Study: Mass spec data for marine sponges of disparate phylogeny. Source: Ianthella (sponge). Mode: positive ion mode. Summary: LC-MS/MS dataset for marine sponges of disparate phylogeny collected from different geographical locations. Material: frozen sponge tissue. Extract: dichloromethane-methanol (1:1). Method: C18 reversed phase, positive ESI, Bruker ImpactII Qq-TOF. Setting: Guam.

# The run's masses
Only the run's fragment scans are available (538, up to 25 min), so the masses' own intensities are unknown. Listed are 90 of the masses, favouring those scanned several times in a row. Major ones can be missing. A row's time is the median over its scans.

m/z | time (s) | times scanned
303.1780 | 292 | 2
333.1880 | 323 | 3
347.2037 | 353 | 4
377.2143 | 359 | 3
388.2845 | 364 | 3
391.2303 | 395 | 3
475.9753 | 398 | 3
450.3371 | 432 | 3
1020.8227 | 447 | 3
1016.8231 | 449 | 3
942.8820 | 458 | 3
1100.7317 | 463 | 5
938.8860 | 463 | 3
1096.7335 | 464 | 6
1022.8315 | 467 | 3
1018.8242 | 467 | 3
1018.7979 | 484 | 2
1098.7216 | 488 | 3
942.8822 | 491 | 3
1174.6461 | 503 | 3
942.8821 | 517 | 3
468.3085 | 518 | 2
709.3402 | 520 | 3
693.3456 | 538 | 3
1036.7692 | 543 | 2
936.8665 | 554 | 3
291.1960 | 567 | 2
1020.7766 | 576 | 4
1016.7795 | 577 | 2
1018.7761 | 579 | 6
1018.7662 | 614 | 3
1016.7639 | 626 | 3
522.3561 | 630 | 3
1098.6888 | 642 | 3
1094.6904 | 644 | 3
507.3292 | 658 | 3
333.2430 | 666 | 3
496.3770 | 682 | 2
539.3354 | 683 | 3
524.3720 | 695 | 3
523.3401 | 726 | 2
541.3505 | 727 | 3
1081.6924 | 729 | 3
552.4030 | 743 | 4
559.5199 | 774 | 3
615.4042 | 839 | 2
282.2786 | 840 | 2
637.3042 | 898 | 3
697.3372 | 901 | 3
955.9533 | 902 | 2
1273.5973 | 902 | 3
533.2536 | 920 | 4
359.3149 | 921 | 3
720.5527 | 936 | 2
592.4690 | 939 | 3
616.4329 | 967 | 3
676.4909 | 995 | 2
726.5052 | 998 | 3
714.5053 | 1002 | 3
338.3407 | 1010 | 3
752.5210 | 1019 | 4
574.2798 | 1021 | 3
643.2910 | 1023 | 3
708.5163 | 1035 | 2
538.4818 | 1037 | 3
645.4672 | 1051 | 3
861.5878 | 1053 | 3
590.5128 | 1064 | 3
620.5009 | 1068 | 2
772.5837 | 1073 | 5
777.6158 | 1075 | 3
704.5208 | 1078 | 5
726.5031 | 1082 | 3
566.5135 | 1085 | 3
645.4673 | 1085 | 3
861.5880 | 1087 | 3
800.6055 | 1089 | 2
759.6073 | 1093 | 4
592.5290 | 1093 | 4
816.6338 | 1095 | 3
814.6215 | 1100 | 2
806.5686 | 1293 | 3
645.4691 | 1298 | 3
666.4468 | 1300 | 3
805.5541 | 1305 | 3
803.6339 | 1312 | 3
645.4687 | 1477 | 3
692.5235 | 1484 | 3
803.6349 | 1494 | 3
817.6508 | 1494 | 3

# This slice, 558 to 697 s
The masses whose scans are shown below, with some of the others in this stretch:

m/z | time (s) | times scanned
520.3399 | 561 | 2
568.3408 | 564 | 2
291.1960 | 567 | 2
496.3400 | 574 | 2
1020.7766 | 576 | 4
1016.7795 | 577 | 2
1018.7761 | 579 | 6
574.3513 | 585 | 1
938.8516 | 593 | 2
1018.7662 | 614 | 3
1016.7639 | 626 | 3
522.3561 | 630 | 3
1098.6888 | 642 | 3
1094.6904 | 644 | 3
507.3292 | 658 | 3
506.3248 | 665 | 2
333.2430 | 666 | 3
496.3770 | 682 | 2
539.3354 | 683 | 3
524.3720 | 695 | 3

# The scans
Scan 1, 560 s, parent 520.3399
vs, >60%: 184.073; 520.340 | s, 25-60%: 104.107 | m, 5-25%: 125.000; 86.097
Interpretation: [M+H]+ of LPC 18:2, C26H50NO7P (rule-based lipid annotation). The chain is known only by its carbons and double bonds.
Annotated peaks: 520.340 precursor; 184.073 C5H15NO4P+; 125.000 C2H6O4P+; 104.107 C5H14NO+; 86.097 C5H12N+

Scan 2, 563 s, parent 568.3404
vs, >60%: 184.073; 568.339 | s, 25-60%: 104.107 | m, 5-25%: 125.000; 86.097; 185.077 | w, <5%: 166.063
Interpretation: Lipid: LPC 22:6 (C30H50NO7P, [M+H]+).
Annotated peaks: 568.339 precursor; 184.073 C5H15NO4P+; 166.063 C5H13NO3P+; 125.000 C2H6O4P+; 104.107 C5H14NO+; 86.097 C5H12N+

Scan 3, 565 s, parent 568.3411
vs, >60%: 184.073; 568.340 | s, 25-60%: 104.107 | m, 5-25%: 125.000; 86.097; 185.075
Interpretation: Fragments are those of a lysophosphatidylcholine. Mass fits LPC 22:6, C30H50NO7P, as [M+H]+.
Annotated peaks: 568.340 precursor; 184.073 C5H15NO4P+; 125.000 C2H6O4P+; 104.107 C5H14NO+; 86.097 C5H12N+

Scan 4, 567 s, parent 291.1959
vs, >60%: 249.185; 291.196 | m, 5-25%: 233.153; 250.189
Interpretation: Composition C18H27O3+; not identified further. Confidence 1.00.
Annotated peaks: 291.196 precursor; 249.185 C16H25O2+ (C2H2O lost); 233.153 C15H21O2+ (C3H6O lost)
Possible structures (probability): COC(=O)CC(O)c1cc(C(C)(C)C)c(O)c(C(C)(C)C)c1 as [M+H-H2O]+ (8%); 1-(3,5-ditert-butyl-4-hydroxyphenyl)butane-1,3-dione, CC(=O)CC(=O)c1cc(C(C)(C)C)c(O)c(C(C)(C)C)c1 as [M+H]+ (5%); not listed (87%)

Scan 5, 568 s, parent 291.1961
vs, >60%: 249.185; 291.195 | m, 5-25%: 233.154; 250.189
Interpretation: Composition C18H27O3+; not identified further. Confidence 1.00.
Annotated peaks: 291.195 precursor; 249.185 C16H25O2+ (C2H2O lost); 233.154 C15H21O2+ (C3H6O lost)
Possible structures (probability): COC(=O)CC(O)c1cc(C(C)(C)C)c(O)c(C(C)(C)C)c1 as [M+H-H2O]+ (8%); 1-(3,5-ditert-butyl-4-hydroxyphenyl)butane-1,3-dione, CC(=O)CC(=O)c1cc(C(C)(C)C)c(O)c(C(C)(C)C)c1 as [M+H]+ (5%); not listed (87%)

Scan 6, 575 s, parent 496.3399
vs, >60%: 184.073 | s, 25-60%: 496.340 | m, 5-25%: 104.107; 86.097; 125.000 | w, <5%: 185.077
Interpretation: lysophosphatidylcholine; LPC 16:0; C24H50NO7P; [M+H]+.
Annotated peaks: 496.340 precursor; 184.073 C5H15NO4P+; 125.000 C2H6O4P+; 104.107 C5H14NO+; 86.097 C5H12N+

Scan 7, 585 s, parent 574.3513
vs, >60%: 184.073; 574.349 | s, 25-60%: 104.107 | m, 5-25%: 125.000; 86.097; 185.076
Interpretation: Ion formula probably C29H53NO8P+.
Annotated peaks: 574.349 precursor; 184.073 C5H15NO4P+; 125.000 C2H6O4P+; 104.107 C5H14NO+; 86.097 C5H12N+

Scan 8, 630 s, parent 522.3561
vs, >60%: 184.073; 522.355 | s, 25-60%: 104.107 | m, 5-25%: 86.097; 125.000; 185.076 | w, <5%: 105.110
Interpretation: lysophosphatidylcholine; LPC 18:1; C26H52NO7P; [M+H]+.
Annotated peaks: 522.355 precursor; 184.073 C5H15NO4P+; 125.000 C2H6O4P+; 104.107 C5H14NO+; 86.097 C5H12N+

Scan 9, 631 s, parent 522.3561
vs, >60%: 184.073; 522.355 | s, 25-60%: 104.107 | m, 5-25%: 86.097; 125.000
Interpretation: Level 3: LPC 18:1 | C26H52NO7P | [M+H]+. The chain is known only by its carbons and double bonds.
Annotated peaks: 522.355 precursor; 184.073 C5H15NO4P+; 125.000 C2H6O4P+; 104.107 C5H14NO+; 86.097 C5H12N+

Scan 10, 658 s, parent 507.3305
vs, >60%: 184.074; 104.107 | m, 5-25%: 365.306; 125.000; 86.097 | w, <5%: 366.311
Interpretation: Low-mass fragments fit 104.107 C5H14NO+, 86.097 C5H12N+.

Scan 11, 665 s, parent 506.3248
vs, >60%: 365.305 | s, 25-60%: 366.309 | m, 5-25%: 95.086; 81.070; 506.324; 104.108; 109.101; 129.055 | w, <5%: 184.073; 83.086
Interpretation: Fragments are those of a lysophosphatidylethanolamine. Mass fits LPE 20:2, C25H48NO7P, as [M+H]+. The chain is known only by its carbons and double bonds.
Annotated peaks: 506.324 precursor; 365.305 C23H41O3+; 129.055 C6H9O3+; 109.101 C8H13+; 95.086 C7H11+; 83.086 C6H11+; 81.070 C6H9+

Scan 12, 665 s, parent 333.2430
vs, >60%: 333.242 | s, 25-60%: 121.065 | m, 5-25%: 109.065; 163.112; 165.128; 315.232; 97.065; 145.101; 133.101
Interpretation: Composition C21H33O3+; not identified further. Confidence 0.99.
Annotated peaks: 333.242 precursor; 315.232 C21H31O2+ (H2O lost); 165.128 C11H17O+; 163.112 C11H15O+; 145.101 C11H13+; 133.101 C10H13+; 121.065 C8H9O+; 109.065 C7H9O+; 97.065 C6H9O+
Possible structures for C21H32O3 [M+H]+ (probability): CC(O)C1(O)CCC2C3CCC4=CC(=O)CCC4(C)C3CCC21C (28%); CCC1(O)CCC2C3CCC4=CC(=O)CCC4(C)C3C(O)CC21C (6%); CC(O)C1CCC2C3CCC4=CC(=O)CCC4(C)C3C(O)CC12C (6%); CC1(O)CC2(C)C(CCC2(C)O)C2CCC3=CC(=O)CCC3(C)C21 (6%); CC1CC2C(C(O)CC3(C)C2CCC3(C)O)C2(C)CCC(=O)C=C12 (4%); not listed (50%)

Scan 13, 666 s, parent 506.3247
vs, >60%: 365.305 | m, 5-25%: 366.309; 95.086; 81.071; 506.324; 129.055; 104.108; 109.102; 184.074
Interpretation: Composition C25H49NO7P+; not identified further. Confidence 0.98.
Annotated peaks: 506.324 precursor; 365.305 C23H41O3+; 184.074 C5H15NO4P+; 129.055 C6H9O3+; 109.102 C8H13+; 104.108 C5H14NO+; 95.086 C7H11+

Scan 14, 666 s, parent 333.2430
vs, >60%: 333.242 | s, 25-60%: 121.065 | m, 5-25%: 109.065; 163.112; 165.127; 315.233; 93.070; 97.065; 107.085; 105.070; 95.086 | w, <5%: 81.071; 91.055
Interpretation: Composition C21H33O3+; not identified further. Confidence 1.00.
Annotated peaks: 333.242 precursor; 315.233 C21H31O2+ (H2O lost); 165.127 C11H17O+; 163.112 C11H15O+; 121.065 C8H9O+; 109.065 C7H9O+; 107.085 C8H11+; 105.070 C8H9+; 97.065 C6H9O+; 95.086 C7H11+; 93.070 C7H9+; 91.055 C7H7+; 81.071 C6H9+

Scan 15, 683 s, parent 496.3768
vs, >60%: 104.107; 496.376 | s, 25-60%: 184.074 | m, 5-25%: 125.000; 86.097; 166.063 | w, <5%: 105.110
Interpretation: Likely the lipid LPC O-17:0 (C25H54NO6P, [M+H]+). Confidence 0.80.
Annotated peaks: 496.376 precursor; 184.074 C5H15NO4P+; 166.063 C5H13NO3P+; 125.000 C2H6O4P+; 104.107 C5H14NO+; 86.097 C5H12N+

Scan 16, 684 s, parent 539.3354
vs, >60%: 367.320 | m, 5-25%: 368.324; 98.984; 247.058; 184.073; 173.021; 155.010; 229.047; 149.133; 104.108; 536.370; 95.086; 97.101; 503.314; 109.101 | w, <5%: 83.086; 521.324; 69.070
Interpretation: Tentatively the lipid LPG 20:1 (C26H51O9P, [M+H]+). Confidence 0.62.
Annotated peaks: 521.324 C26H50O8P+ (H2O lost); 503.314 C26H48O7P+ (2 H2O lost); 367.320 C23H43O3+; 247.058 C6H16O8P+; 229.047 C6H14O7P+; 173.021 C3H10O6P+; 155.010 C3H8O5P+; 149.133 C11H17+; 109.101 C8H13+; 98.984 H4O4P+; 97.101 C7H13+; 95.086 C7H11+; 83.086 C6H11+; 69.070 C5H9+

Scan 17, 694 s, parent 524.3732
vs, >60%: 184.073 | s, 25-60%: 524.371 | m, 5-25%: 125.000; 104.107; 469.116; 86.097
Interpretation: lysophosphatidylcholine; LPC 18:0; C26H54NO7P; [M+H]+.
Annotated peaks: 524.371 precursor; 184.073 C5H15NO4P+; 125.000 C2H6O4P+; 104.107 C5H14NO+; 86.097 C5H12N+

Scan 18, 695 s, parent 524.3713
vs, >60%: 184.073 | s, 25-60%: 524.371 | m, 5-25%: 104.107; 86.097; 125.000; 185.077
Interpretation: Level 3: LPC 18:0 | C26H54NO7P | [M+H]+.
Annotated peaks: 524.371 precursor; 184.073 C5H15NO4P+; 125.000 C2H6O4P+; 104.107 C5H14NO+; 86.097 C5H12N+

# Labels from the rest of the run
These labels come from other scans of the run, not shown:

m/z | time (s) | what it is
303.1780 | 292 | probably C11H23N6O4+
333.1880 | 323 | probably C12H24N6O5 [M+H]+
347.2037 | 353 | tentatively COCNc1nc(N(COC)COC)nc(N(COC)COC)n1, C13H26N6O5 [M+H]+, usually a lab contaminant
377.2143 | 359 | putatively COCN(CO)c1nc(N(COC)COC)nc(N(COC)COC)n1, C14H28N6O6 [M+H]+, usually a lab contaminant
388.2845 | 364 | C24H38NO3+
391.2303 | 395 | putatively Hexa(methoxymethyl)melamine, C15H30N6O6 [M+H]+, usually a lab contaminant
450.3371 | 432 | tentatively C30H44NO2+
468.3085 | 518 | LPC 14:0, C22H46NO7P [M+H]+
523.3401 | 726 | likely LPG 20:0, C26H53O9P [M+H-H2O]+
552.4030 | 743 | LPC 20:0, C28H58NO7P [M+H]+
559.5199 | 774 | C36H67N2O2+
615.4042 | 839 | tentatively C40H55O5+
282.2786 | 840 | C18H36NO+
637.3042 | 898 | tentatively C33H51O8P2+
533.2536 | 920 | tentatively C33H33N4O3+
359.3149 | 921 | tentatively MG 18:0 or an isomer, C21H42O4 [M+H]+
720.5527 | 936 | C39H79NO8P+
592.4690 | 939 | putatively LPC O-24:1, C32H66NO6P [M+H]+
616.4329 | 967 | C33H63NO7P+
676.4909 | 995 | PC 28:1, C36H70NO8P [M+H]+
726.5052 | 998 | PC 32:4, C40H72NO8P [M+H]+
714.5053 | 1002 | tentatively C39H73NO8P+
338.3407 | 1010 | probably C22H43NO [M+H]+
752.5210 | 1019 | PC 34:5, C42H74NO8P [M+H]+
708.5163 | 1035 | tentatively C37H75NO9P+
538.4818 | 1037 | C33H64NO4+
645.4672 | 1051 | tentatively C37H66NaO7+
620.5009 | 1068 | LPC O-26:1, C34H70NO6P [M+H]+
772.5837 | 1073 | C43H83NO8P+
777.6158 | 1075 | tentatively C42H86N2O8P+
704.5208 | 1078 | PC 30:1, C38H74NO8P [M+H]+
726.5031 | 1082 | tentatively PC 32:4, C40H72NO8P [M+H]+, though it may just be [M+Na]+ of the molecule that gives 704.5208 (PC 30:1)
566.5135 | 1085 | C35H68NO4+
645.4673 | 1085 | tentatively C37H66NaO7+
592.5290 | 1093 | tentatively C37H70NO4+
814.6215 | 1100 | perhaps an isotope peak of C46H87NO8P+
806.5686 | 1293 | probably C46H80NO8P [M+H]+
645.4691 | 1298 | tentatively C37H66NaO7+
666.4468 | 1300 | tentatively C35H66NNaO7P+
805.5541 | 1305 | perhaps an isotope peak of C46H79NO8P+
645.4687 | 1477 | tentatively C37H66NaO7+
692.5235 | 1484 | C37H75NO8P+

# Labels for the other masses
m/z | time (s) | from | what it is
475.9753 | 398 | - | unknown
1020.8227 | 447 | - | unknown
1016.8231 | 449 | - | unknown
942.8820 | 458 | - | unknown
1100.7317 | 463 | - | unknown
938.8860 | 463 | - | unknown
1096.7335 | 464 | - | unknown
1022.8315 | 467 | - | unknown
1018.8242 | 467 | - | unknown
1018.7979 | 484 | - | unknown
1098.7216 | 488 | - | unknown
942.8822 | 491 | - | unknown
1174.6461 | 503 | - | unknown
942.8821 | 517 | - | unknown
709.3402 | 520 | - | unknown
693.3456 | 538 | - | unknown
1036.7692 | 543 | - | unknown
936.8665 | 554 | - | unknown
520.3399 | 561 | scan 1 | LPC 18:2, C26H50NO7P [M+H]+
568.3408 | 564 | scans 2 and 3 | LPC 22:6, C30H50NO7P [M+H]+
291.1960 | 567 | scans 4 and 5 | C18H27O3+
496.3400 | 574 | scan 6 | LPC 16:0, C24H50NO7P [M+H]+
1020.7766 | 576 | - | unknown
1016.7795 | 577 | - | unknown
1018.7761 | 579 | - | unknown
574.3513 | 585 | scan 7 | tentatively C29H53NO8P+
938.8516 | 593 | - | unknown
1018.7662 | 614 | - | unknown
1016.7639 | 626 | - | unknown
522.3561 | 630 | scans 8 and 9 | LPC 18:1, C26H52NO7P [M+H]+
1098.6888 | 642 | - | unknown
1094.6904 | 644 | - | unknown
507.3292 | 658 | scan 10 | unknown
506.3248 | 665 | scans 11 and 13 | LPE 20:2, C25H48NO7P [M+H]+
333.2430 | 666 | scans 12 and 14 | C21H33O3+
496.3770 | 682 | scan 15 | likely LPC O-17:0, C25H54NO6P [M+H]+
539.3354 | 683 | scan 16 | tentatively LPG 20:1, C26H51O9P [M+H]+
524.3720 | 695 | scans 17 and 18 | LPC 18:0, C26H54NO7P [M+H]+
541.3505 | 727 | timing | probably [M+H]+ of the molecule that gives 523.3401 (likely LPG 20:0)
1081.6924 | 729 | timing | probably [2M+H]+ of the molecule that gives 523.3401 (likely LPG 20:0)
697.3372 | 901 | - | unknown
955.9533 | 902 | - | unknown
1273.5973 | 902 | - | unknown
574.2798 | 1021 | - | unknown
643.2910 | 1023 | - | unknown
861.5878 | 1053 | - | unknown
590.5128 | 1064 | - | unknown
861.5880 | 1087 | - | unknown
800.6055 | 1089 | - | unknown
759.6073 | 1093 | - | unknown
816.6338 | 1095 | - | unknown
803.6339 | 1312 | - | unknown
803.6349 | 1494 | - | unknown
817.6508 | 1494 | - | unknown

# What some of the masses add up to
- At 726 s, 3 masses probably come from one molecule, likely LPG 20:0 (C26H53O9P): 523.3401 [M+H-H2O]+, 541.3505 [M+H]+ and 1081.6924 [2M+H]+.